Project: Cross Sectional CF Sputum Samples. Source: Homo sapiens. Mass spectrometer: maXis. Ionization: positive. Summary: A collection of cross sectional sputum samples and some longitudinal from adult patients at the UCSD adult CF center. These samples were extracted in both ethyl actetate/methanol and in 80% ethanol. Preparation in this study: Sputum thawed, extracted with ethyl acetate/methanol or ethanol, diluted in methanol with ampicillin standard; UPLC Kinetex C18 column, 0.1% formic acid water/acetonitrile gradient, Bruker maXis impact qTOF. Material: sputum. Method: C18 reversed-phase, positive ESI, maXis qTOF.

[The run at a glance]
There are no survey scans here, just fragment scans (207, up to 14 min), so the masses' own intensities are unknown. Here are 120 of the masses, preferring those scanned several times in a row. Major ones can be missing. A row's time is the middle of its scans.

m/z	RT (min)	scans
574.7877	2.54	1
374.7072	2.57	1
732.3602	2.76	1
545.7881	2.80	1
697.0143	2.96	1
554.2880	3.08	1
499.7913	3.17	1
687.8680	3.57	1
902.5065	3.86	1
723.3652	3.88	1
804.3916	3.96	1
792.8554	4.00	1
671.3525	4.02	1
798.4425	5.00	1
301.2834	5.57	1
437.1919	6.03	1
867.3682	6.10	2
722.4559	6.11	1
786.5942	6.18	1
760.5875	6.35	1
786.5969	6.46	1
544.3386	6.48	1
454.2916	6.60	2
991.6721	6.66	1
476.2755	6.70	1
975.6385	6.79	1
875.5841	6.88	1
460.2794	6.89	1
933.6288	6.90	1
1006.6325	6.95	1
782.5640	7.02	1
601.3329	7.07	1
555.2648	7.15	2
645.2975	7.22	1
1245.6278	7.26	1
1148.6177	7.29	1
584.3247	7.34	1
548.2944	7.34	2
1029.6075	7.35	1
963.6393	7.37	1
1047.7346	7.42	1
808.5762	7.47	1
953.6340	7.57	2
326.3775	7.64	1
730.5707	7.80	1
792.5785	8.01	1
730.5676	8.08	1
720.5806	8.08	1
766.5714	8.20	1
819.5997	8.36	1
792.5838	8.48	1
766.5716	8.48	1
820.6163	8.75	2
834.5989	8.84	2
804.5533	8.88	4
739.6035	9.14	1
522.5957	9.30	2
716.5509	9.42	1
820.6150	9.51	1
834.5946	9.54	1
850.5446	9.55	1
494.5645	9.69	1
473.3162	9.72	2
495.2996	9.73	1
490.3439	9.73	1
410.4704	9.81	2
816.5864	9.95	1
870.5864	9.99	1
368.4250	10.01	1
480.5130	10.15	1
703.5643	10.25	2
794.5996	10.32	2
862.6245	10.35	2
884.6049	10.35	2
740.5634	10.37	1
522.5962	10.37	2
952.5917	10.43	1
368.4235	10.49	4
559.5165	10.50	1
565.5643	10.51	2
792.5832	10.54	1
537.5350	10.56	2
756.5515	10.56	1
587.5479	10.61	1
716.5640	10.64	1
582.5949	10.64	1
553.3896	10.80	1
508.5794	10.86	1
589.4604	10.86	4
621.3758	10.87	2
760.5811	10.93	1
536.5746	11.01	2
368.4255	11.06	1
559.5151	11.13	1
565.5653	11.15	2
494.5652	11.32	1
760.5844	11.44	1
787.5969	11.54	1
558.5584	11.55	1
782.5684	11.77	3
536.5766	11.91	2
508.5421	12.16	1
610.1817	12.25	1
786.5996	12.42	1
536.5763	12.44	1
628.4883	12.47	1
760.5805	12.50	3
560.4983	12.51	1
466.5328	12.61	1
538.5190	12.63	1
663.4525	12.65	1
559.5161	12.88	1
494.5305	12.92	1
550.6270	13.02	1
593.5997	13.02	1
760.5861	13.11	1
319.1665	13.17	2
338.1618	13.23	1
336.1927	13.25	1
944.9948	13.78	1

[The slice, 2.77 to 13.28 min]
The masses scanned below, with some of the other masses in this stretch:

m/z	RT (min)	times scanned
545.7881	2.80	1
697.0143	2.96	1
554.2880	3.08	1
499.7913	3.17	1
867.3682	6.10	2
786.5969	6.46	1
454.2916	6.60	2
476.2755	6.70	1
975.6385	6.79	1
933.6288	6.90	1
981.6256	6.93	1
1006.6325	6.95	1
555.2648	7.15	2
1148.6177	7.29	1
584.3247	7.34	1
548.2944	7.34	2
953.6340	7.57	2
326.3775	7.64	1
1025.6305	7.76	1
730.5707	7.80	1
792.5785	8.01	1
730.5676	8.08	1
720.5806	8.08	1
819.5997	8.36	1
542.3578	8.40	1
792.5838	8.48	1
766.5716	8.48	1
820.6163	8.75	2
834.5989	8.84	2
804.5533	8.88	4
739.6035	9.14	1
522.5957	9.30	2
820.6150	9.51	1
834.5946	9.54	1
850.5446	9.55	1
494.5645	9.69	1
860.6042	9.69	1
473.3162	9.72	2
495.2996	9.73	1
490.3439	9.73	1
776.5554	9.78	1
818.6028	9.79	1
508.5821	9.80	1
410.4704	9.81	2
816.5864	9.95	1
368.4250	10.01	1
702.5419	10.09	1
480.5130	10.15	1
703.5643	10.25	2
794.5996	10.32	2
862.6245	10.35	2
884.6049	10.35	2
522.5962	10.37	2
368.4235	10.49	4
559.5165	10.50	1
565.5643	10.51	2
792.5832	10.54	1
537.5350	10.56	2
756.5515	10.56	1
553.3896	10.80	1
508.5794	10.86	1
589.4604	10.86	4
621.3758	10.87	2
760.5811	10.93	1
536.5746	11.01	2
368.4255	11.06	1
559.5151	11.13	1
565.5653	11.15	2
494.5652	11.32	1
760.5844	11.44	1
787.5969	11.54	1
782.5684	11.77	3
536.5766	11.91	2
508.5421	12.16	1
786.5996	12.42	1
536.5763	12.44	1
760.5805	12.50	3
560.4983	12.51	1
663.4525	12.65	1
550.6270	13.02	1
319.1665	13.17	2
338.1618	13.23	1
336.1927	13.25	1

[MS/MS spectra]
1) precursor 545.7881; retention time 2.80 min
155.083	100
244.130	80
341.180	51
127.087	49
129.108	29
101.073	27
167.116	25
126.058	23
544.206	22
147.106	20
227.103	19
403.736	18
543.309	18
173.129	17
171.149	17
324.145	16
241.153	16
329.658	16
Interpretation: Fragments with one fitting formula: 127.087 C6H11N2O+.

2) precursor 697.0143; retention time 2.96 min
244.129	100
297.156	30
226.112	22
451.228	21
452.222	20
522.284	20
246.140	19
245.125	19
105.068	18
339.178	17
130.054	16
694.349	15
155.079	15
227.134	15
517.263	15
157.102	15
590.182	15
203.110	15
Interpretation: Fragments with one fitting formula: 157.102 C12H13+.

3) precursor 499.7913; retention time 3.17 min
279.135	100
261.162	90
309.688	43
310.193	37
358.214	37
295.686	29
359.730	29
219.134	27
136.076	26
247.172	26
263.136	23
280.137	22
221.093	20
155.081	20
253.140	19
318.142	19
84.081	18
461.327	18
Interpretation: Fragments with one fitting formula: 84.081 C5H10N+. Possible markers: 84.081 (lysine or pipecolate immonium).

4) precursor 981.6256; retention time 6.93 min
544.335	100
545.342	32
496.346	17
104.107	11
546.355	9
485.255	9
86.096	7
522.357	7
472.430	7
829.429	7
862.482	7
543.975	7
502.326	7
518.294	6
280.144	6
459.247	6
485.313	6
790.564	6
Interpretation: Fragments with one fitting formula: 104.107 C5H14NO+, 86.096 C5H12N+.

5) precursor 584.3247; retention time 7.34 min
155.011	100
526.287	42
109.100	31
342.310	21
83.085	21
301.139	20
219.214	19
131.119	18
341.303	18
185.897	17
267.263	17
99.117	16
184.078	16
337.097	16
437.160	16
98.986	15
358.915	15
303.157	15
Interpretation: Fragments with one fitting formula: 99.117 C7H15+, 83.085 C6H11+.

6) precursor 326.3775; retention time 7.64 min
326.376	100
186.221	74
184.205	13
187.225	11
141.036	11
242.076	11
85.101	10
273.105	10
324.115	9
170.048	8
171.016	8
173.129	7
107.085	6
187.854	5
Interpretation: Likely formula C22H48N ([M]+, ion C22H48N+). Class: Organonitrogen compounds.
Peaks: 85.101 = C6H13+; 184.205 = C12H26N+; 186.221 = C12H28N+; 326.376 = C22H48N+ precursor

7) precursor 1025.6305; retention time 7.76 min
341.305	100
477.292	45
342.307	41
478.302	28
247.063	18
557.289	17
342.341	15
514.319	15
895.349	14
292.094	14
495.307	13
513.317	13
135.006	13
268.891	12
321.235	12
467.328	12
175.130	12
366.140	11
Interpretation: A weak lead: LPG 18:0, C24H49O9P, [2M+H]+. This ion alone may not settle the call.
Peaks: 247.063 = C10H17O3P2+; 292.094 = C15H16O6+•; 341.305 = C21H41O3+

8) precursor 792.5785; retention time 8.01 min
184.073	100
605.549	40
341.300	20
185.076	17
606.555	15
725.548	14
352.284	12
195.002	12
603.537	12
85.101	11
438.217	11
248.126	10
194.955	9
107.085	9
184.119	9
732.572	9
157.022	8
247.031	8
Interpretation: Best ion formula, uncertain: C42H83NO10P+. A better scan would help confirm this.
Peaks: 85.101 = C6H13+; 107.085 = C8H11+; 352.284 = C21H38NO3+; 603.537 = C39H71O4+; 605.549 = C39H73O4+; 606.555 = C35H77NO4P+

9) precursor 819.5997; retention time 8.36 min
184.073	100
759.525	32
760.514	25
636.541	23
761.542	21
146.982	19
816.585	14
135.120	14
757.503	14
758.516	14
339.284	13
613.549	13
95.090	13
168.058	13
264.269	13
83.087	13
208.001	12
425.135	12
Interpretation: A weak lead: SM 42:7;O3, C47H83N2O7P, [M+H]+.

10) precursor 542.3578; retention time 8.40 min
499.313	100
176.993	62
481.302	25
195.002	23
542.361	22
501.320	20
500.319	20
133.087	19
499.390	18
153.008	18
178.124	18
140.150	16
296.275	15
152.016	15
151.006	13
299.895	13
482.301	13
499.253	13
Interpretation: Best ion formula, uncertain: C27H54NNaO6P+.
Peaks: 176.993 = C3H7NaO5P+; 178.124 = C11H16NO+; 195.002 = C3H9NaO6P+; 481.302 = C25H47NaO5P+ (C2H7NO lost); 482.301 = C24H46NNaO5P+ (C3H8O lost); 499.313 = C25H49NaO6P+ (C2H5N lost); 542.361 = C27H54NNaO6P+ precursor

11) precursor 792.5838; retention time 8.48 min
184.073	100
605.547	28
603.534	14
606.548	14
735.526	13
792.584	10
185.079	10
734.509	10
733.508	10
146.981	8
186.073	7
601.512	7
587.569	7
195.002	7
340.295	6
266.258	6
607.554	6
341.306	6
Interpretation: Losses from the precursor: C3H9N to 733.508.

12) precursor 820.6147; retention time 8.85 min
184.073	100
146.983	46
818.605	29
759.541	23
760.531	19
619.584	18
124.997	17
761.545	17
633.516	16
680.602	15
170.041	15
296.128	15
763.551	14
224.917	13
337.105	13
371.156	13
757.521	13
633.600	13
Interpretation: Best ion formula, uncertain: C48H87NO7P+. A better scan would help confirm this.

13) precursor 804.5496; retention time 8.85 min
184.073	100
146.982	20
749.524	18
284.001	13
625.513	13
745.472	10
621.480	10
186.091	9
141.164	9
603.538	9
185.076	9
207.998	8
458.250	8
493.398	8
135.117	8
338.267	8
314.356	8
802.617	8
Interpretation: A weak lead: PC 38:7, C46H78NO8P, [M+H]+.
Peaks: 135.117 = C10H15+; 141.164 = C10H21+; 186.091 = C12H12NO+; 338.267 = C20H36NO3+

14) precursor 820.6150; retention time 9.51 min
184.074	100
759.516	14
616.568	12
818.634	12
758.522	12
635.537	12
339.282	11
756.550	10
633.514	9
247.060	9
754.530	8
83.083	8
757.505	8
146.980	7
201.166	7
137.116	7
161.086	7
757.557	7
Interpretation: A weak lead: PC O-40:6, C48H86NO7P, [M+H]+. A better scan would help confirm this.
Peaks: 616.568 = C40H74NO3+; 757.557 = C46H78O6P+

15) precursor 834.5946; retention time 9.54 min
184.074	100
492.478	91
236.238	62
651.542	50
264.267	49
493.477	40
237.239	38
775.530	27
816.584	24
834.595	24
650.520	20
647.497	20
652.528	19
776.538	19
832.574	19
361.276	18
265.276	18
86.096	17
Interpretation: Losses from the precursor: H2O to 816.584. Fragments with one fitting formula: 86.096 C5H12N+.

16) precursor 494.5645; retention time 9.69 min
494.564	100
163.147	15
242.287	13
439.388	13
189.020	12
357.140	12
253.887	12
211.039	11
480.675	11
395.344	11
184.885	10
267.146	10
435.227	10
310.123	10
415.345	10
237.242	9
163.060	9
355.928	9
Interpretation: Best ion formula, uncertain: C34H72N+. Some main peaks are unassigned, so the spectrum may be mixed.

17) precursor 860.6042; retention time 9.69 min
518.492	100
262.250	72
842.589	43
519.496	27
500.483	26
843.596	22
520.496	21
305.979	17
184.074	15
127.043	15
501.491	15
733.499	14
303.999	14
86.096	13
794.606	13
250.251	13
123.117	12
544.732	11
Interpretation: Likely formula C46H85NO13 ([M+H]+, ion C46H86NO13+).

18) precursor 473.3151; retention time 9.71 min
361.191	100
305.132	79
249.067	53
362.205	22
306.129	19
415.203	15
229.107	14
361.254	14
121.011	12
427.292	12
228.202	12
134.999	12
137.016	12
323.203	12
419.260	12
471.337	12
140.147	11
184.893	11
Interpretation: Likely formula C29H45O3P ([M+H]+, ion C29H46O3P+). Class: Benzene and substituted derivatives. A better scan would help confirm this.
Ranked candidates for C29H45O3P [M+H]+: CC(C)(C)c1ccc(OP(C)(=O)Oc2ccc(C(C)(C)C)cc2C(C)(C)C)c(C(C)(C)C)c1 0.20; bis(2,4-ditert-butylphenyl) methyl phosphite, COP(Oc1ccc(C(C)(C)C)cc1C(C)(C)C)Oc1ccc(C(C)(C)C)cc1C(C)(C)C 0.11; Cc1cc(C(C)(C)C)c(OP(O)Oc2ccc(C(C)(C)C)cc2C(C)(C)C)c(C(C)(C)C)c1 0.09; not listed 0.60
Peaks: 249.067 = C13H14O3P+; 305.132 = C17H22O3P+; 361.191 = C21H30O3P+

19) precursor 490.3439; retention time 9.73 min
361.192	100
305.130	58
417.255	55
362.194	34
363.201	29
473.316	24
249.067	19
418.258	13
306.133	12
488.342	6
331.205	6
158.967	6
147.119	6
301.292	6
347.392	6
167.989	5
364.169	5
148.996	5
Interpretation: Appears at about the same time as scan 18, and together they fit one molecule, C29H45O3P, as [M+H]+ there and [M+NH4]+ here. From this scan alone: Best ion formula, uncertain: C31H44N3O2+. A better scan would help confirm this.
Peaks: 249.067 = C15H9N2O2+; 305.130 = C19H17N2O2+; 331.205 = C24H27O+; 361.192 = C23H25N2O2+; 417.255 = C27H33N2O2+ (C4H11N lost); 473.316 = C31H41N2O2+ (NH3 lost)

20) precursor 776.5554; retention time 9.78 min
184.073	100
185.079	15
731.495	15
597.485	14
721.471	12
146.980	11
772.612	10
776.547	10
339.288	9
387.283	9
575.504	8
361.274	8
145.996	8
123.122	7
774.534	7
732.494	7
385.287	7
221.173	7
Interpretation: Likely formula C45H80NO8P ([M+H-H2O]+, ion C45H79NO7P+). Class: Glycerophospholipids.
Peaks: 221.173 = C11H25O4+; 339.288 = C21H39O3+; 361.274 = C23H37O3+; 575.504 = C37H67O4+; 732.494 = C42H71NO7P+ (C3H8 lost)

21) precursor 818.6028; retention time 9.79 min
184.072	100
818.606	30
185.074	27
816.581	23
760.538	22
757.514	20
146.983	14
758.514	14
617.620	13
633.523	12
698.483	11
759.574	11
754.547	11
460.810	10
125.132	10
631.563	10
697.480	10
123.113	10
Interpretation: A weak lead: PC O-40:7, C48H84NO7P, [M+H]+. A better scan would help confirm this.
Peaks: 125.132 = C9H17+; 617.620 = C42H81O2+; 631.563 = C41H75O4+; 759.574 = C46H80O6P+ (C2H5NO lost); 760.538 = C45H77O7P+•; 818.606 = C48H85NO7P+ precursor

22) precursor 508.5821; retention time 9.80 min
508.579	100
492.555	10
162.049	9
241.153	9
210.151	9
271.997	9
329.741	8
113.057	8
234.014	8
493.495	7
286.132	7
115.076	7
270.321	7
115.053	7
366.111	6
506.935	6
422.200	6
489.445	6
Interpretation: Best ion formula, uncertain: C35H74N+.

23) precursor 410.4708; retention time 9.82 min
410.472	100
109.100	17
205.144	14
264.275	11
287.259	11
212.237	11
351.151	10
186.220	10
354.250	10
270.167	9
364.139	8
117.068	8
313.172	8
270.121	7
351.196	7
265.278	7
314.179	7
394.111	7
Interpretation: Best ion formula, uncertain: C28H60N+.

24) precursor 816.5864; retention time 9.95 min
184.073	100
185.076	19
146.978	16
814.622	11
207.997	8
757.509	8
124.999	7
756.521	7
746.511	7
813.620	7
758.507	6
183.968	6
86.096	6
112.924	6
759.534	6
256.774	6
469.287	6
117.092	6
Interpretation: A weak lead: PC O-40:8, C48H82NO7P, [M+H]+.
Peaks: 86.096 = C5H12N+; 117.092 = C6H13O2+; 124.999 = C2H6O4P+; 469.287 = C29H42O3P+; 746.511 = C43H73NO7P+ (C5H10 lost); 758.507 = C44H73NO7P+ (C4H10 lost); 759.534 = C45H76O7P+ (C3H7N lost)

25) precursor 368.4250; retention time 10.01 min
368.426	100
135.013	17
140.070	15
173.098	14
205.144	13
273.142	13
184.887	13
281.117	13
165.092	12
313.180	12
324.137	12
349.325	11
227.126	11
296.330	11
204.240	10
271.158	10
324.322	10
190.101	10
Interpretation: Best ion formula, uncertain: C25H54N+. Some main peaks are unassigned, so the spectrum may be mixed.

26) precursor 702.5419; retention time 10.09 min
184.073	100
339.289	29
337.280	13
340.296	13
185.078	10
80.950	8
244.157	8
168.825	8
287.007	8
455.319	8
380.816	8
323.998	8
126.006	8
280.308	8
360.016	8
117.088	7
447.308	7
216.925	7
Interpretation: Best ion formula, uncertain: C39H77NO7P+. Class: Glycerophospholipids.
Peaks: 339.289 = C21H39O3+

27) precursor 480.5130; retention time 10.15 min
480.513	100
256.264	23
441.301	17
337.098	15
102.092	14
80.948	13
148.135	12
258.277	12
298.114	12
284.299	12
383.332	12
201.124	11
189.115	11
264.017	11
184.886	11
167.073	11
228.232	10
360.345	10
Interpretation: Best ion formula, uncertain: C32H66NO+.

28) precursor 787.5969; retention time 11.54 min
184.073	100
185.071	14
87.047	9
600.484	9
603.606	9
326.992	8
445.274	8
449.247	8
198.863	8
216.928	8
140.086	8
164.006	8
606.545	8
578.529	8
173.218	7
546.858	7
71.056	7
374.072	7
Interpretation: Best ion formula, uncertain: C43H84N2O8P+.
Peaks: 185.071 = C11H9N2O+; 445.274 = C23H42O6P+; 603.606 = C41H79O2+; 606.545 = C38H72NO4+

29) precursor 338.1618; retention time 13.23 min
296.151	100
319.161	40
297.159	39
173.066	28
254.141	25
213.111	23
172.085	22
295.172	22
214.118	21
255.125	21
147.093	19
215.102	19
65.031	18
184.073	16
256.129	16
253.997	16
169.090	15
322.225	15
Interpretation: Losses from the precursor: C2H2O to 296.151.

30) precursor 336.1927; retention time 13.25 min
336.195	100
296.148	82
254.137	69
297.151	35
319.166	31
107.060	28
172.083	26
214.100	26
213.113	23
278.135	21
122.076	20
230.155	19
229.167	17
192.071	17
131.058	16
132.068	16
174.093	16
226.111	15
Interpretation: Losses from the precursor: NH3 to 319.166. Fragments with one fitting formula: 107.060 C6H7N2+.

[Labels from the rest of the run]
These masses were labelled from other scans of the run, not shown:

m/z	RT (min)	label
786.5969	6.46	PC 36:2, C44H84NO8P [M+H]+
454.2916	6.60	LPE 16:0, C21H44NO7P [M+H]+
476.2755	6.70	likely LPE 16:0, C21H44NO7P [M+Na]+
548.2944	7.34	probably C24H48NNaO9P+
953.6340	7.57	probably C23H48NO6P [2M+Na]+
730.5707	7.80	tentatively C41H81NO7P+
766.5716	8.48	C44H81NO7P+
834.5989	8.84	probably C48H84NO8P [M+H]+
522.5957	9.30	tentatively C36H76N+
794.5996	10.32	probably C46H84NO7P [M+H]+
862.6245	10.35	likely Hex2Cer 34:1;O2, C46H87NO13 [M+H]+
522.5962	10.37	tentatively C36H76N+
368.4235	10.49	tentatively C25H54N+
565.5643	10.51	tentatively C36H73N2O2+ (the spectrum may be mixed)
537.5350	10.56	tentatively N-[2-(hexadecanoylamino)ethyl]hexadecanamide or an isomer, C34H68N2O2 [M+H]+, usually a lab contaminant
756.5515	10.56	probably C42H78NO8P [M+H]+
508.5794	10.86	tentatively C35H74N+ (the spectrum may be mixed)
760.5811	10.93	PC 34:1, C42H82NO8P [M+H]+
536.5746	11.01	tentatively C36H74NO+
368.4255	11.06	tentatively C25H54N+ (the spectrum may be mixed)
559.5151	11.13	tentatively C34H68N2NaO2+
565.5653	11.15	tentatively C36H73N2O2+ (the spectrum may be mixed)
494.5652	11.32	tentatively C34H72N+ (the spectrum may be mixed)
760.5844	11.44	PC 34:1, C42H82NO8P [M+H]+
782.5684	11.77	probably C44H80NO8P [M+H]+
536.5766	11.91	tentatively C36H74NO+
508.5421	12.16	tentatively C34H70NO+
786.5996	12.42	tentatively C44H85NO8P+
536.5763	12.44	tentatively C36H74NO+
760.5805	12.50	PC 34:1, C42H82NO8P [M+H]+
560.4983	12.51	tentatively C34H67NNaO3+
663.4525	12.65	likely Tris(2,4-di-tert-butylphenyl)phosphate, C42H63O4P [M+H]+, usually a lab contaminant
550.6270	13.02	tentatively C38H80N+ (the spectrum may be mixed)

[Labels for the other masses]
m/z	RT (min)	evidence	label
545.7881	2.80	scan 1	not assigned
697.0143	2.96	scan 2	not assigned
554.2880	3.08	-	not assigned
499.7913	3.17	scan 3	not assigned
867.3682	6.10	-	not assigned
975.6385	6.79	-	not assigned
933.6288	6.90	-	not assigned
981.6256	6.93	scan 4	not assigned
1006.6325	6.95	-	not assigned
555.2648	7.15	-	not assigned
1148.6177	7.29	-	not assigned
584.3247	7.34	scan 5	not assigned
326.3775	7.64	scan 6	probably C22H48N [M]+
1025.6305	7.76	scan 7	tentatively LPG 18:0, C24H49O9P [2M+H]+
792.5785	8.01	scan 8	tentatively C42H83NO10P+
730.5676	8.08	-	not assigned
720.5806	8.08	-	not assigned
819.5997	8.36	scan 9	tentatively SM 42:7;O3, C47H83N2O7P [M+H]+
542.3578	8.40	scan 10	tentatively C27H54NNaO6P+
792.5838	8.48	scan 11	not assigned
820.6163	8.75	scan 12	tentatively C48H87NO7P+
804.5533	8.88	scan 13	tentatively PC 38:7, C46H78NO8P [M+H]+
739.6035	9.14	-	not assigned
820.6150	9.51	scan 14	tentatively PC O-40:6, C48H86NO7P [M+H]+
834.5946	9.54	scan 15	not assigned
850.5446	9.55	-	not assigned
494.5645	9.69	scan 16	tentatively C34H72N+ (the spectrum may be mixed)
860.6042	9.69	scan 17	probably C46H85NO13 [M+H]+
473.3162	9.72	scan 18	probably C29H45O3P [M+H]+
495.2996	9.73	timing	probably [M+Na]+ of the molecule that gives 473.3162 (C29H45O3P)
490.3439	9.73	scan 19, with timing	tentatively C31H44N3O2+, though it may just be [M+NH4]+ of the molecule that gives 473.3162 (C29H45O3P)
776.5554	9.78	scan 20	probably C45H80NO8P [M+H-H2O]+
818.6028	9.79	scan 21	tentatively PC O-40:7, C48H84NO7P [M+H]+
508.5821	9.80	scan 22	tentatively C35H74N+
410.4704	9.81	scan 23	tentatively C28H60N+
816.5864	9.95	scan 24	tentatively PC O-40:8, C48H82NO7P [M+H]+
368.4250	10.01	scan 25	tentatively C25H54N+ (the spectrum may be mixed)
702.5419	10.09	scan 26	tentatively C39H77NO7P+
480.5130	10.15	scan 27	tentatively C32H66NO+
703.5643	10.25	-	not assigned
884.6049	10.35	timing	probably [M+Na]+ of the molecule that gives 862.6245 (likely Hex2Cer 34:1;O2)
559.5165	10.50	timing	probably [M+Na]+ of the molecule that gives 537.5350 (tentatively N-[2-(hexadecanoylamino)ethyl]hexadecanamide or an isomer), usually a lab contaminant
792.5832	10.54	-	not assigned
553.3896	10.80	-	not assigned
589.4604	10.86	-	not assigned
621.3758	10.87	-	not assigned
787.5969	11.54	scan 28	tentatively C43H84N2O8P+
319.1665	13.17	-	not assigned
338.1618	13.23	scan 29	not assigned
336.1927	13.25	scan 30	not assigned

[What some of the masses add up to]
- At 9.72 min, 2 masses probably come from one molecule, C29H45O3P: 473.3162 [M+H]+ and 495.2996 [M+Na]+.
- At 10.35 min, 2 masses probably come from one molecule, likely Hex2Cer 34:1;O2 (C46H87NO13): 862.6245 [M+H]+ and 884.6049 [M+Na]+.
- At 10.56 min, 2 masses probably come from one molecule, tentatively N-[2-(hexadecanoylamino)ethyl]hexadecanamide or an isomer (C34H68N2O2), usually a lab contaminant: 537.5350 [M+H]+ and 559.5165 [M+Na]+.